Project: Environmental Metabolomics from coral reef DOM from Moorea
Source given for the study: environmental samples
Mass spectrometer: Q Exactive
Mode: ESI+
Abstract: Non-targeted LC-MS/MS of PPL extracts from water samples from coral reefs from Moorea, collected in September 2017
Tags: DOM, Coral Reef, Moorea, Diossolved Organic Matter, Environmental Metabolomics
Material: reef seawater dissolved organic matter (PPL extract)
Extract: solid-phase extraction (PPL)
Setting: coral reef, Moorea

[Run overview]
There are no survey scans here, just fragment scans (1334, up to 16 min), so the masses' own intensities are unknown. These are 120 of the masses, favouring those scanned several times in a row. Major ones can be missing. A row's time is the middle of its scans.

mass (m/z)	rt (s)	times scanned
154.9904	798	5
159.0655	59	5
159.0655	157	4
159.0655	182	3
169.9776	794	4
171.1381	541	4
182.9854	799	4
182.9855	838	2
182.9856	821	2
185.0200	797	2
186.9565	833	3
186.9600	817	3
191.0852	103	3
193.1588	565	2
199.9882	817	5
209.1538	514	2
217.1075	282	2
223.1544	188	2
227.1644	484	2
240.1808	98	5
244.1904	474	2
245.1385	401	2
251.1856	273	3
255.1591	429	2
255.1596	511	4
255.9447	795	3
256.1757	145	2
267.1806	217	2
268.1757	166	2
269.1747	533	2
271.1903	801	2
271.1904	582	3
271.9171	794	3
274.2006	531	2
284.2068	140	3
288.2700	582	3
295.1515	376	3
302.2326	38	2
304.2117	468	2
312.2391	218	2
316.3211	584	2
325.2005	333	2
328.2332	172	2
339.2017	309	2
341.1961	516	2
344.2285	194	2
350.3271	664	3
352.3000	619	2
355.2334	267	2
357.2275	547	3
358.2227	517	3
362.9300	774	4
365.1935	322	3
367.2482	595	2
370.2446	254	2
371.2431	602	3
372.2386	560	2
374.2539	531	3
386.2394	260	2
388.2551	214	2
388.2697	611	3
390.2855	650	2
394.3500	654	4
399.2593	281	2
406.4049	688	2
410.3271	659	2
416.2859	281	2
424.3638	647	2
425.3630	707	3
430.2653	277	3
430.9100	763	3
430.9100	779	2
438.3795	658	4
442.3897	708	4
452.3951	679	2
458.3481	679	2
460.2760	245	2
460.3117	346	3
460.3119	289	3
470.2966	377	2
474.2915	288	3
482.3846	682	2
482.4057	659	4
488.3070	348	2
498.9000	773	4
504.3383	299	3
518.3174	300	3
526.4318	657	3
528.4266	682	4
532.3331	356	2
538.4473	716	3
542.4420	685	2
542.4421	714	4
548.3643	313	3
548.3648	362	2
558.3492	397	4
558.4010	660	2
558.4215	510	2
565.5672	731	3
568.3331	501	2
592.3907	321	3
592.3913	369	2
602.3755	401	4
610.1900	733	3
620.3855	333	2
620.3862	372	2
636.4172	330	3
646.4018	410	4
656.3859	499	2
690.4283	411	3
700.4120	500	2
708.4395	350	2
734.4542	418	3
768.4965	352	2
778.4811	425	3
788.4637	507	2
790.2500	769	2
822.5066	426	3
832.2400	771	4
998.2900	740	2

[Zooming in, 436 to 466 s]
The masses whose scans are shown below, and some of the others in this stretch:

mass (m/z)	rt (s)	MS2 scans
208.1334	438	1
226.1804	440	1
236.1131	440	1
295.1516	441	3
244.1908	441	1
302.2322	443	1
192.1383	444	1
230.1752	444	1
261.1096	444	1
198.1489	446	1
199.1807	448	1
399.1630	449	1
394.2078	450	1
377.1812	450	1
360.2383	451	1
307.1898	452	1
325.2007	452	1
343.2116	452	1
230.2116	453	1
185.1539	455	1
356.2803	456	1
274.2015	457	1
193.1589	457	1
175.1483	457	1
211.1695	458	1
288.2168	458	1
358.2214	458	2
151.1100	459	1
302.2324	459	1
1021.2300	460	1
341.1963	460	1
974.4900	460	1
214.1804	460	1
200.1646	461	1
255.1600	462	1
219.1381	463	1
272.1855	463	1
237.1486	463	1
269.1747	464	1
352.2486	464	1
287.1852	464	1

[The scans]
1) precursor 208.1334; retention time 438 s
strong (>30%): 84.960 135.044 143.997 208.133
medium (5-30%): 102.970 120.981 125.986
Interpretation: Best ion formula, uncertain: C12H18NO2+. Another ion of the same compound would help confirm this. Much of the strong signal is not assigned to this ion.

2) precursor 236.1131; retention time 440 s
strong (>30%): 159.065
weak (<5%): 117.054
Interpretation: [M+NH4]+ of C9H14O6; probably triacetin, CC(=O)OCC(COC(C)=O)OC(C)=O or a near isomer. Confidence 0.82.
Possible structures for C9H14O6 [M+NH4]+ (probability): triacetin, CC(=O)OCC(COC(C)=O)OC(C)=O: 45%; other: 55%
Peak assignments: 117.054 = C5H9O3+ (C4H9NO3 lost); 159.065 = C7H11O4+ (C2H7NO2 lost)

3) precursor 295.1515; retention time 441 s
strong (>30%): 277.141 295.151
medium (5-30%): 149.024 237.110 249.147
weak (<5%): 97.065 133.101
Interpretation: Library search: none. Ranked ion formulas (unconfirmed): C14H24NaO5+, score 0.32. Precursor loses H2O to 277.141, CH2O2 to 249.147.

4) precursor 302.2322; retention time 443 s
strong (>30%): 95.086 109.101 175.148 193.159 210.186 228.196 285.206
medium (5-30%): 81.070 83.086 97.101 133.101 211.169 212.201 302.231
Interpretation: Ion formula C16H32NO4+; adduct and structure open. Confidence 0.93.
Peak assignments: 81.070 = C6H9+; 83.086 = C6H11+; 95.086 = C7H11+; 97.101 = C7H13+; 109.101 = C8H13+ (C8H19NO4 lost); 133.101 = C10H13+; 175.148 = C13H19+; 193.159 = C13H21O+; 210.186 = C13H24NO+ (C3H8O3 lost); 211.169 = C13H23O2+ (C3H9NO2 lost); 212.201 = C13H26NO+ (C3H6O3 lost); 228.196 = C13H26NO2+ (C3H6O2 lost); 285.206 = C16H29O4+ (NH3 lost); 302.231 = C16H32NO4+ (precursor)

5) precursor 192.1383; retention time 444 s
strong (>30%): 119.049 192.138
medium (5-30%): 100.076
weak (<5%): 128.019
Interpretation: [M+H]+ of C12H17NO; best candidate, uncertain: DEET, CCN(CC)C(=O)c1cccc(C)c1. Confidence 0.52.
Possible structures for C12H17NO [M+H]+ (probability): DEET, CCN(CC)C(=O)c1cccc(C)c1: 52%; other: 48%
Peak assignments: 100.076 = C5H10NO+ (C7H8 lost); 119.049 = C8H7O+ (C4H11N lost); 192.138 = C12H18NO+ (precursor)

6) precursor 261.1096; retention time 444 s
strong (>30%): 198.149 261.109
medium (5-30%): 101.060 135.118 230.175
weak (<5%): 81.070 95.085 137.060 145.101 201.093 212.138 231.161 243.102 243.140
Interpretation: Best ion formula, uncertain: C13H18NaO4+. A better scan would help confirm this.

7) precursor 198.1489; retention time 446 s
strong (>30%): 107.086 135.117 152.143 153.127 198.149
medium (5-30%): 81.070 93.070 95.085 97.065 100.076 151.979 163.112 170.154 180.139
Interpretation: Ion formula C11H20NO2+; adduct and structure open. Confidence 1.00.
Peak assignments: 81.070 = C6H9+ (C5H11NO2 lost); 93.070 = C7H9+ (C4H11NO2 lost); 95.085 = C7H11+ (C4H9NO2 lost); 97.065 = C6H9O+ (C5H11NO lost); 100.076 = C5H10NO+ (C6H10O lost); 107.086 = C8H11+ (C3H9NO2 lost); 135.117 = C10H15+ (CH5NO2 lost); 152.143 = C10H18N+ (CH2O2 lost); 153.127 = C10H17O+ (CH3NO lost); 163.112 = C11H15O+ (H2O + NH3 lost); 170.154 = C10H20NO+ (CO lost); 180.139 = C11H18NO+ (H2O lost); 198.149 = C11H20NO2+ (precursor)

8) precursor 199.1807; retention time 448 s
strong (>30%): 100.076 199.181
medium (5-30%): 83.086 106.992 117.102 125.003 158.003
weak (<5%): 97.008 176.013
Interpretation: Likely formula C11H22N2O ([M+H]+, ion C11H23N2O+). Confidence 0.78.
Peak assignments: 83.086 = C6H11+ (C5H12N2O lost); 100.076 = C5H10NO+ (C6H13N lost); 117.102 = C5H13N2O+ (C6H10 lost); 199.181 = C11H23N2O+ (precursor)

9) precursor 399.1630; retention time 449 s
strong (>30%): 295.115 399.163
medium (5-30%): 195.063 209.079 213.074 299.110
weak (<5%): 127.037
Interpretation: Likely formula C17H28O9 ([M+Na]+, ion C17H28NaO9+). Confidence 0.99. Class: Carboxylic acids and derivatives.
Possible structures for C17H28O9 [M+Na]+ (probability): COC(=O)CC(C)OC(=O)CC(C)OC(=O)CC(C)OC(=O)CC(C)O (in silico): 20%; other: 80%
Peak assignments: 127.037 = C4H8NaO3+; 195.063 = C8H12NaO4+; 209.079 = C9H14NaO4+ (C8H14O5 lost); 213.074 = C8H14NaO5+ (C9H14O4 lost); 295.115 = C13H20NaO6+ (C4H8O3 lost); 299.110 = C12H20NaO7+ (C5H8O2 lost); 399.163 = C17H28NaO9+ (precursor)

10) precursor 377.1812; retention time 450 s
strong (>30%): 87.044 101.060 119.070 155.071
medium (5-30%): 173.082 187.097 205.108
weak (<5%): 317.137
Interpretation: Elutes with scan 9, and together they fit one molecule, C17H28O9, as [M+Na]+ there and [M+H]+ here. So this ion is probably C17H29O9+.
Peak assignments: 87.044 = C4H7O2+; 101.060 = C5H9O2+; 119.070 = C5H11O3+; 155.071 = C8H11O3+; 173.082 = C8H13O4+; 187.097 = C9H15O4+ (C8H14O5 lost); 205.108 = C9H17O5+ (C8H12O4 lost)

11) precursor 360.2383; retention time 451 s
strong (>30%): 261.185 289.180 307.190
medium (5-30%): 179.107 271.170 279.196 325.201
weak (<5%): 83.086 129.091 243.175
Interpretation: Likely formula C18H30O6 ([M+NH4]+, ion C18H34NO6+). Confidence 0.99.
Peak assignments: 83.086 = C6H11+; 129.091 = C7H13O2+; 179.107 = C11H15O2+; 243.175 = C17H23O+; 261.185 = C17H25O2+; 271.170 = C18H23O2+; 279.196 = C17H27O3+; 289.180 = C18H25O3+; 307.190 = C18H27O4+ (2 H2O + NH3 lost); 325.201 = C18H29O5+ (H2O + NH3 lost)

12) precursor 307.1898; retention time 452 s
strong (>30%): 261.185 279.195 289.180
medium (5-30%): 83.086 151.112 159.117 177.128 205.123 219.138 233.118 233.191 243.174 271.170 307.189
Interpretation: Elutes with scan 11, and the two masses fit one molecule, C18H30O6, as [M+NH4]+ there and [M+H-2H2O]+ here. That would make the ion C18H27O4+.
Peak assignments: 83.086 = C6H11+; 151.112 = C10H15O+ (C8H12O3 lost); 159.117 = C12H15+ (C6H12O4 lost); 177.128 = C12H17O+ (C6H10O3 lost); 205.123 = C13H17O2+ (C5H10O2 lost); 219.138 = C14H19O2+ (C4H8O2 lost); 233.118 = C14H17O3+ (C4H10O lost); 233.191 = C16H25O+ (C2H2O3 lost); 243.174 = C17H23O+ (CH2O2 + H2O lost); 261.185 = C17H25O2+ (CH2O2 lost); 271.170 = C18H23O2+ (2 H2O lost); 279.195 = C17H27O3+ (CO lost); 289.180 = C18H25O3+ (H2O lost); 307.189 = C18H27O4+ (precursor)

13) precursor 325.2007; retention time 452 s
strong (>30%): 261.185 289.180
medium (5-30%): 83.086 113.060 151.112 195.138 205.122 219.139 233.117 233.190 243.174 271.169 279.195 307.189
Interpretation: Elutes with scan 11, and together they fit one molecule, C18H30O6, as [M+NH4]+ there and [M+H-H2O]+ here. The ion is then C18H29O5+.
Peak assignments: 83.086 = C6H11+; 113.060 = C6H9O2+; 151.112 = C10H15O+ (C8H14O4 lost); 195.138 = C12H19O2+ (C6H10O3 lost); 205.122 = C13H17O2+ (C5H12O3 lost); 219.139 = C14H19O2+ (C4H10O3 lost); 233.190 = C16H25O+ (C2H4O4 lost); 243.174 = C17H23O+; 261.185 = C17H25O2+ (CH2O2 + H2O lost); 271.169 = C18H23O2+ (3 H2O lost); 279.195 = C17H27O3+ (CH2O2 lost); 289.180 = C18H25O3+ (2 H2O lost)

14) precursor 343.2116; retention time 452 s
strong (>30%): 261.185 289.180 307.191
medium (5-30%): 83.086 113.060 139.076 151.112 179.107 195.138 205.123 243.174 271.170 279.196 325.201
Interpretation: Comes out with scan 11, and together they fit one molecule, C18H30O6, as [M+NH4]+ there and [M+H]+ here. So this ion is probably C18H31O6+.
Peak assignments: 83.086 = C6H11+; 113.060 = C6H9O2+; 139.076 = C8H11O2+; 151.112 = C10H15O+ (C8H16O5 lost); 179.107 = C11H15O2+ (C7H16O4 lost); 195.138 = C12H19O2+ (C6H12O4 lost); 243.174 = C17H23O+; 261.185 = C17H25O2+; 271.170 = C18H23O2+; 279.196 = C17H27O3+ (CH2O2 + H2O lost); 289.180 = C18H25O3+ (3 H2O lost); 307.191 = C18H27O4+ (2 H2O lost); 325.201 = C18H29O5+ (H2O lost)

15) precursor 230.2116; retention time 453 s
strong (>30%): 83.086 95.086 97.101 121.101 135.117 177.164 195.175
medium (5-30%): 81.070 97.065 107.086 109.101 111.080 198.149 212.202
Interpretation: Ion formula C13H28NO2+; adduct and structure open. Confidence 0.99.
Peak assignments: 81.070 = C6H9+; 83.086 = C6H11+ (C7H17NO2 lost); 95.086 = C7H11+; 97.065 = C6H9O+; 97.101 = C7H13+ (C6H15NO2 lost); 107.086 = C8H11+; 109.101 = C8H13+; 111.080 = C7H11O+; 121.101 = C9H13+; 135.117 = C10H15+; 177.164 = C13H21+ (2 H2O + NH3 lost); 195.175 = C13H23O+ (H2O + NH3 lost); 212.202 = C13H26NO+ (H2O lost)

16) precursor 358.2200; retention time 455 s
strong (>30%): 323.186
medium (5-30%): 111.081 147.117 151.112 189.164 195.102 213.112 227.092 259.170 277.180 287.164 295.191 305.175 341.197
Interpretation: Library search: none. No formula scored well. Low-mass fragments fit 151.112 C10H15O+, 147.117 C11H15+, 111.081 C7H11O+.

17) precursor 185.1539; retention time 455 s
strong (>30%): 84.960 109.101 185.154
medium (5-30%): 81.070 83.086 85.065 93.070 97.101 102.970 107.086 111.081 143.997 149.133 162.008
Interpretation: Likely formula C11H20O2 ([M+H]+, ion C11H21O2+). Confidence 0.89.
Peak assignments: 81.070 = C6H9+ (C5H12O2 lost); 83.086 = C6H11+ (C5H10O2 lost); 85.065 = C5H9O+ (C6H12O lost); 93.070 = C7H9+; 97.101 = C7H13+ (C4H8O2 lost); 107.086 = C8H11+; 109.101 = C8H13+ (C3H8O2 lost); 111.081 = C7H11O+ (C4H10O lost); 149.133 = C11H17+ (2 H2O lost); 185.154 = C11H21O2+ (precursor)

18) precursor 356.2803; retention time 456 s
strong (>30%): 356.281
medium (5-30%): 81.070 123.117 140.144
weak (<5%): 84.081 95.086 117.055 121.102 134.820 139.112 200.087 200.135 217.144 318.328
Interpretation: Likely formula C20H37NO4 ([M+H]+, ion C20H38NO4+). Confidence 0.99. Class: Fatty Acyls.
Possible structures for C20H37NO4 [M+H]+ (probability): COC(=O)CCCCCCCCC(=O)OC1CC(C)(C)NC(C)(C)C1 (in silico): 20%; other: 80%
Peak assignments: 81.070 = C6H9+; 84.081 = C5H10N+; 95.086 = C7H11+; 117.055 = C5H9O3+; 121.102 = C9H13+; 123.117 = C9H15+; 139.112 = C9H15O+; 140.144 = C9H18N+; 217.144 = C11H21O4+ (C9H17N lost); 356.281 = C20H38NO4+ (precursor)

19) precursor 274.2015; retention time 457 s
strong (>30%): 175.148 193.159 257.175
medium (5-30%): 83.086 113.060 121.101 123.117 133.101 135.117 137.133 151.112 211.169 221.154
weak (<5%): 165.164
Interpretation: Ion formula C14H28NO4+; adduct and structure open. Confidence 1.00.
Peak assignments: 83.086 = C6H11+ (C8H17NO4 lost); 113.060 = C6H9O2+ (C8H19NO2 lost); 121.101 = C9H13+; 123.117 = C9H15+ (C5H13NO4 lost); 133.101 = C10H13+; 135.117 = C10H15+; 137.133 = C10H17+ (C4H11NO4 lost); 165.164 = C12H21+ (C2H7NO4 lost); 175.148 = C13H19+; 193.159 = C13H21O+; 211.169 = C13H23O2+ (CH5NO2 lost); 221.154 = C14H21O2+ (2 H2O + NH3 lost); 257.175 = C14H25O4+ (NH3 lost)

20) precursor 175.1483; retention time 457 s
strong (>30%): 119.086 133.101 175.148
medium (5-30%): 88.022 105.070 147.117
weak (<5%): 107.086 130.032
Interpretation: Ion formula C13H19+; adduct and structure open. Confidence 1.00.
Peak assignments: 105.070 = C8H9+ (C5H10 lost); 107.086 = C8H11+ (C5H8 lost); 119.086 = C9H11+ (C4H8 lost); 133.101 = C10H13+ (C3H6 lost); 147.117 = C11H15+ (C2H4 lost); 175.148 = C13H19+ (precursor)

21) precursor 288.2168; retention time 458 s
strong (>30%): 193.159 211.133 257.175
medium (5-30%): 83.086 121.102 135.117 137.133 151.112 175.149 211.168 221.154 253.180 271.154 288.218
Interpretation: Likely formula C15H26O4 ([M+NH4]+, ion C15H30NO4+). Confidence 0.77.
Peak assignments: 83.086 = C6H11+; 121.102 = C9H13+; 135.117 = C10H15+; 137.133 = C10H17+ (C5H13NO4 lost); 151.112 = C10H15O+; 175.149 = C13H19+; 193.159 = C13H21O+; 211.133 = C12H19O3+; 221.154 = C14H21O2+; 253.180 = C15H25O3+ (H2O + NH3 lost); 257.175 = C14H25O4+ (CH5N lost); 288.218 = C15H30NO4+ (precursor)

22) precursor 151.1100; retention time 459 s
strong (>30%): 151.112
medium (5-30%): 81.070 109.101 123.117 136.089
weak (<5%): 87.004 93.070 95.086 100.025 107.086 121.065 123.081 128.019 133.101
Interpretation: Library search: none. No formula scored well. Low-mass fragments fit 133.101 C10H13+, 123.117 C9H15+, 121.065 C8H9O+, 109.101 C8H13+, 107.086 C8H11+, 95.086 C7H11+, 93.070 C7H9+, 81.070 C6H9+.

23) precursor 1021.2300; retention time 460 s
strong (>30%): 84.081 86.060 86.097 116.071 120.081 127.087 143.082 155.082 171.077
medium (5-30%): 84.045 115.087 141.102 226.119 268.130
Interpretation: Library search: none. No formula scored well. Low-mass fragments fit 171.077 C7H11N2O3+, 155.082 C7H11N2O2+, 141.102 C7H13N2O+, 127.087 C6H11N2O+, 120.081 C8H10N+, 116.071 C5H10NO2+, 115.087 C5H11N2O+, 86.097 C5H12N+, 86.060 C4H8NO+, 84.081 C5H10N+, 84.045 C4H6NO+. Possible markers: 120.081 (phenylalanine immonium), 86.097 (leucine or isoleucine immonium), 84.081 (lysine or pipecolate immonium).

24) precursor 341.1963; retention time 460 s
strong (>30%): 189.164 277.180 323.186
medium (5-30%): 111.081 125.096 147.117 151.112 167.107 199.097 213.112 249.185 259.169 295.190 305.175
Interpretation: Ion formula C18H29O6+; adduct and structure open. Confidence 0.96.
Peak assignments: 111.081 = C7H11O+; 125.096 = C8H13O+; 147.117 = C11H15+ (C7H14O6 lost); 151.112 = C10H15O+ (C8H14O5 lost); 167.107 = C10H15O2+ (C8H14O4 lost); 189.164 = C14H21+ (C4H8O6 lost); 199.097 = C10H15O4+ (C8H14O2 lost); 213.112 = C11H17O4+ (C7H12O2 lost); 249.185 = C16H25O2+ (C2H4O4 lost); 259.169 = C17H23O2+; 277.180 = C17H25O3+ (CH2O2 + H2O lost); 295.190 = C17H27O4+ (CH2O2 lost); 305.175 = C18H25O4+ (2 H2O lost); 323.186 = C18H27O5+ (H2O lost)

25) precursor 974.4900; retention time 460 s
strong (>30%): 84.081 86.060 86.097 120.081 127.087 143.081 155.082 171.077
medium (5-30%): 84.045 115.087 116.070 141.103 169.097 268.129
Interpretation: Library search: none. No formula scored well. Low-mass fragments fit 171.077 C7H11N2O3+, 169.097 C8H13N2O2+, 155.082 C7H11N2O2+, 143.081 C6H11N2O2+, 141.103 C7H13N2O+, 127.087 C6H11N2O+, 120.081 C8H10N+, 116.070 C5H10NO2+, 115.087 C5H11N2O+, 86.097 C5H12N+, 86.060 C4H8NO+, 84.081 C5H10N+, 84.045 C4H6NO+. Possible markers: 120.081 (phenylalanine immonium), 86.097 (leucine or isoleucine immonium), 84.081 (lysine or pipecolate immonium).

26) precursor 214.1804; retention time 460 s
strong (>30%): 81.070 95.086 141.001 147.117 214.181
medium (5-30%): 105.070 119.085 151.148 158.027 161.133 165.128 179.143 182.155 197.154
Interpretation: Likely formula C12H23NO2 ([M+H]+, ion C12H24NO2+). Confidence 0.94.
Peak assignments: 81.070 = C6H9+ (C6H15NO2 lost); 95.086 = C7H11+ (C5H13NO2 lost); 105.070 = C8H9+; 119.085 = C9H11+; 147.117 = C11H15+; 151.148 = C11H19+ (CH5NO2 lost); 161.133 = C12H17+ (2 H2O + NH3 lost); 165.128 = C11H17O+; 179.143 = C12H19O+ (H2O + NH3 lost); 182.155 = C11H20NO+ (CH4O lost); 197.154 = C12H21O2+ (NH3 lost); 214.181 = C12H24NO2+ (precursor)

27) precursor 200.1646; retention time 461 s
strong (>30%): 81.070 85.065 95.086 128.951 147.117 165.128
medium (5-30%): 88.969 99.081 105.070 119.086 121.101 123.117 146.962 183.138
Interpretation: Ion formula C11H22NO2+; adduct and structure open. Confidence 0.96.
Peak assignments: 81.070 = C6H9+ (C5H13NO2 lost); 85.065 = C5H9O+ (C6H13NO lost); 95.086 = C7H11+ (C4H11NO2 lost); 99.081 = C6H11O+ (C5H11NO lost); 105.070 = C8H9+; 119.086 = C9H11+; 121.101 = C9H13+; 123.117 = C9H15+ (C2H7NO2 lost); 147.117 = C11H15+ (2 H2O + NH3 lost); 165.128 = C11H17O+ (H2O + NH3 lost); 183.138 = C11H19O2+ (NH3 lost)

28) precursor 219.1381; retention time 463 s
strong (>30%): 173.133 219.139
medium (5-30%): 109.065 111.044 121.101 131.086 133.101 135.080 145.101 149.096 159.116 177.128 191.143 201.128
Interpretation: Ion formula C14H19O2+; adduct and structure open. Confidence 1.00.
Peak assignments: 109.065 = C7H9O+ (C7H10O lost); 111.044 = C6H7O2+ (C8H12 lost); 121.101 = C9H13+ (C5H6O2 lost); 131.086 = C10H11+ (C4H8O2 lost); 133.101 = C10H13+ (C4H6O2 lost); 135.080 = C9H11O+ (C5H8O lost); 145.101 = C11H13+ (C3H6O2 lost); 149.096 = C10H13O+ (C4H6O lost); 159.116 = C12H15+ (C2H4O2 lost); 173.133 = C13H17+ (CH2O2 lost); 177.128 = C12H17O+ (C2H2O lost); 191.143 = C13H19O+ (CO lost); 201.128 = C14H17O+ (H2O lost); 219.139 = C14H19O2+ (precursor)

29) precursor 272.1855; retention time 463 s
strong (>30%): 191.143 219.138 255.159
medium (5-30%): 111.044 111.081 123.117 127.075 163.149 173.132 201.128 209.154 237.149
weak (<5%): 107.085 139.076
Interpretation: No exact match. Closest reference: Isolactarorufin, CC1(C)CC2C(C1)C(C)(O)C13CC1(COC3=O)C2O ([M+NH4]+ 284.1856), shifted by -12.0000 (-C). (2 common, 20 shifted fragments) Formula C14H22O4, [M+NH4]+. The formula is firmer than the structure.
Peak assignments: 107.085 = C8H11+ (C6H15NO4 lost); 163.149 = C12H19+ (C2H7NO4 lost); 173.132 = C13H17+; 191.143 = C13H19O+; 201.128 = C14H17O+; 209.154 = C13H21O2+ (CH5NO2 lost); 219.138 = C14H19O2+ (2 H2O + NH3 lost); 237.149 = C14H21O3+ (H2O + NH3 lost); 255.159 = C14H23O4+ (NH3 lost)

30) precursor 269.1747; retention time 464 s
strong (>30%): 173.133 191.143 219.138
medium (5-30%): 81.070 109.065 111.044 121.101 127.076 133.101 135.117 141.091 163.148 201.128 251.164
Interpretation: Level 3: related to the [M+H]+ ion of a known compound, CC(C(=O)O)=C1CCC2(C)CCC(=O)C(C)C2C1=O, with +H4 (+4.0313 Da). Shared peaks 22, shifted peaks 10. So [M+H]+ of C15H24O4. The link is tentative.
Peak assignments: 81.070 = C6H9+ (C9H16O4 lost); 109.065 = C7H9O+ (C8H16O3 lost); 121.101 = C9H13+ (C6H12O4 lost); 133.101 = C10H13+ (C5H12O4 lost); 135.117 = C10H15+ (C5H10O4 lost); 163.148 = C12H19+ (C3H6O4 lost); 173.133 = C13H17+; 191.143 = C13H19O+ (C2H6O3 lost); 201.128 = C14H17O+; 219.138 = C14H19O2+; 251.164 = C15H23O3+ (H2O lost)

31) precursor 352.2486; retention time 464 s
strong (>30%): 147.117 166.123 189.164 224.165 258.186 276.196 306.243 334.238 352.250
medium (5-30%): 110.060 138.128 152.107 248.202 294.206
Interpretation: Ion formula C20H34NO4+; adduct and structure open. Confidence 1.00.
Peak assignments: 110.060 = C6H8NO+; 138.128 = C9H16N+; 147.117 = C11H15+; 152.107 = C9H14NO+; 166.123 = C10H16NO+ (C10H18O3 lost); 189.164 = C14H21+ (C6H13NO4 lost); 224.165 = C13H22NO2+ (C7H12O2 lost); 248.202 = C16H26NO+ (C4H8O3 lost); 258.186 = C17H24NO+; 276.196 = C17H26NO2+ (C3H8O2 lost); 294.206 = C17H28NO3+ (C3H6O lost); 306.243 = C19H32NO2+ (CH2O2 lost); 334.238 = C20H32NO3+ (H2O lost); 352.250 = C20H34NO4+ (precursor)

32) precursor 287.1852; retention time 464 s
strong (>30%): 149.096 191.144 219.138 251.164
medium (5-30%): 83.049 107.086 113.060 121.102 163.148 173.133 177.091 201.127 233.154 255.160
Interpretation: Likely formula C15H26O5 ([M+H]+, ion C15H27O5+). Confidence 0.96.
Peak assignments: 83.049 = C5H7O+; 107.086 = C8H11+ (C7H16O5 lost); 113.060 = C6H9O2+ (C9H18O3 lost); 121.102 = C9H13+ (C6H14O5 lost); 149.096 = C10H13O+; 163.148 = C12H19+ (C3H8O5 lost); 173.133 = C13H17+; 191.144 = C13H19O+; 201.127 = C14H17O+; 219.138 = C14H19O2+; 233.154 = C15H21O2+ (3 H2O lost); 251.164 = C15H23O3+ (2 H2O lost); 255.160 = C14H23O4+ (CH4O lost)

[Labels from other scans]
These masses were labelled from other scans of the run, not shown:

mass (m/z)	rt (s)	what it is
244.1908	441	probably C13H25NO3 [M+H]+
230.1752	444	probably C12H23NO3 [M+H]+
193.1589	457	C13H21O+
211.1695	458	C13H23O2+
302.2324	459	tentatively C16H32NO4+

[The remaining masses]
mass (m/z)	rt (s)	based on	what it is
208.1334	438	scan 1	tentatively C12H18NO2+ (the spectrum may be mixed)
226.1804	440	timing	probably [M+H-H2O]+ of the molecule that gives 244.1908 (C13H25NO3)
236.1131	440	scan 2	likely triacetin or an isomer, C9H14O6 [M+NH4]+
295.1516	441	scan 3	unknown
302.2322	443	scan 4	C16H32NO4+
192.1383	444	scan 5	tentatively DEET, C12H17NO [M+H]+
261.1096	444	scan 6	tentatively C13H18NaO4+
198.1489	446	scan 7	C11H20NO2+
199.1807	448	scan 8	probably C11H22N2O [M+H]+
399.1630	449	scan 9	probably C17H28O9 [M+Na]+
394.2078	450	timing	probably [M+NH4]+ of the molecule that gives 399.1630 (C17H28O9)
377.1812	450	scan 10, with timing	probably [M+H]+ of the molecule that gives 399.1630 (C17H28O9)
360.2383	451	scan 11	probably C18H30O6 [M+NH4]+
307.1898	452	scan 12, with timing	probably [M+H-2H2O]+ of the molecule that gives 360.2383 (C18H30O6)
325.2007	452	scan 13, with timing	probably [M+H-H2O]+ of the molecule that gives 360.2383 (C18H30O6)
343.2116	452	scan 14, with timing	probably [M+H]+ of the molecule that gives 360.2383 (C18H30O6)
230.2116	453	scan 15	C13H28NO2+
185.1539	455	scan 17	probably C11H20O2 [M+H]+
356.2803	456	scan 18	probably C20H37NO4 [M+H]+
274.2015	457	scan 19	C14H28NO4+
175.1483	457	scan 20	C13H19+
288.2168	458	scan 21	probably C15H26O4 [M+NH4]+
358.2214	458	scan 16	unknown
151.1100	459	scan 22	unknown
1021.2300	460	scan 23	unknown
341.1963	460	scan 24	C18H29O6+
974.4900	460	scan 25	unknown
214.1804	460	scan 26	probably C12H23NO2 [M+H]+
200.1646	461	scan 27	C11H22NO2+
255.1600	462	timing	probably [M+H]+ of the molecule that gives 272.1855 (C14H22O4)
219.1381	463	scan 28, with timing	probably [M+H-2H2O]+ of the molecule that gives 272.1855 (C14H22O4)
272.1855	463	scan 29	probably C14H22O4 [M+NH4]+
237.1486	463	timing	probably [M+H-H2O]+ of the molecule that gives 272.1855 (C14H22O4)
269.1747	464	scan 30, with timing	probably [M+H-H2O]+ of the molecule that gives 287.1852 (C15H26O5)
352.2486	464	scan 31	C20H34NO4+
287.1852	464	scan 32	probably C15H26O5 [M+H]+

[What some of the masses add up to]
- At 441 s, 2 masses probably come from one molecule, C13H25NO3: 244.1908 [M+H]+ and 226.1804 [M+H-H2O]+.
- At 449 s, 3 masses probably come from one molecule, C17H28O9: 399.1630 [M+Na]+, 377.1812 [M+H]+ and 394.2078 [M+NH4]+.
- At 451 s, 4 masses probably come from one molecule, C18H30O6: 360.2383 [M+NH4]+, 343.2116 [M+H]+, 325.2007 [M+H-H2O]+ and 307.1898 [M+H-2H2O]+.
- At 463 s, 4 masses probably come from one molecule, C14H22O4: 272.1855 [M+NH4]+, 255.1600 [M+H]+, 237.1486 [M+H-H2O]+ and 219.1381 [M+H-2H2O]+.
- At 464 s, 2 masses probably come from one molecule, C15H26O5: 287.1852 [M+H]+ and 269.1747 [M+H-H2O]+.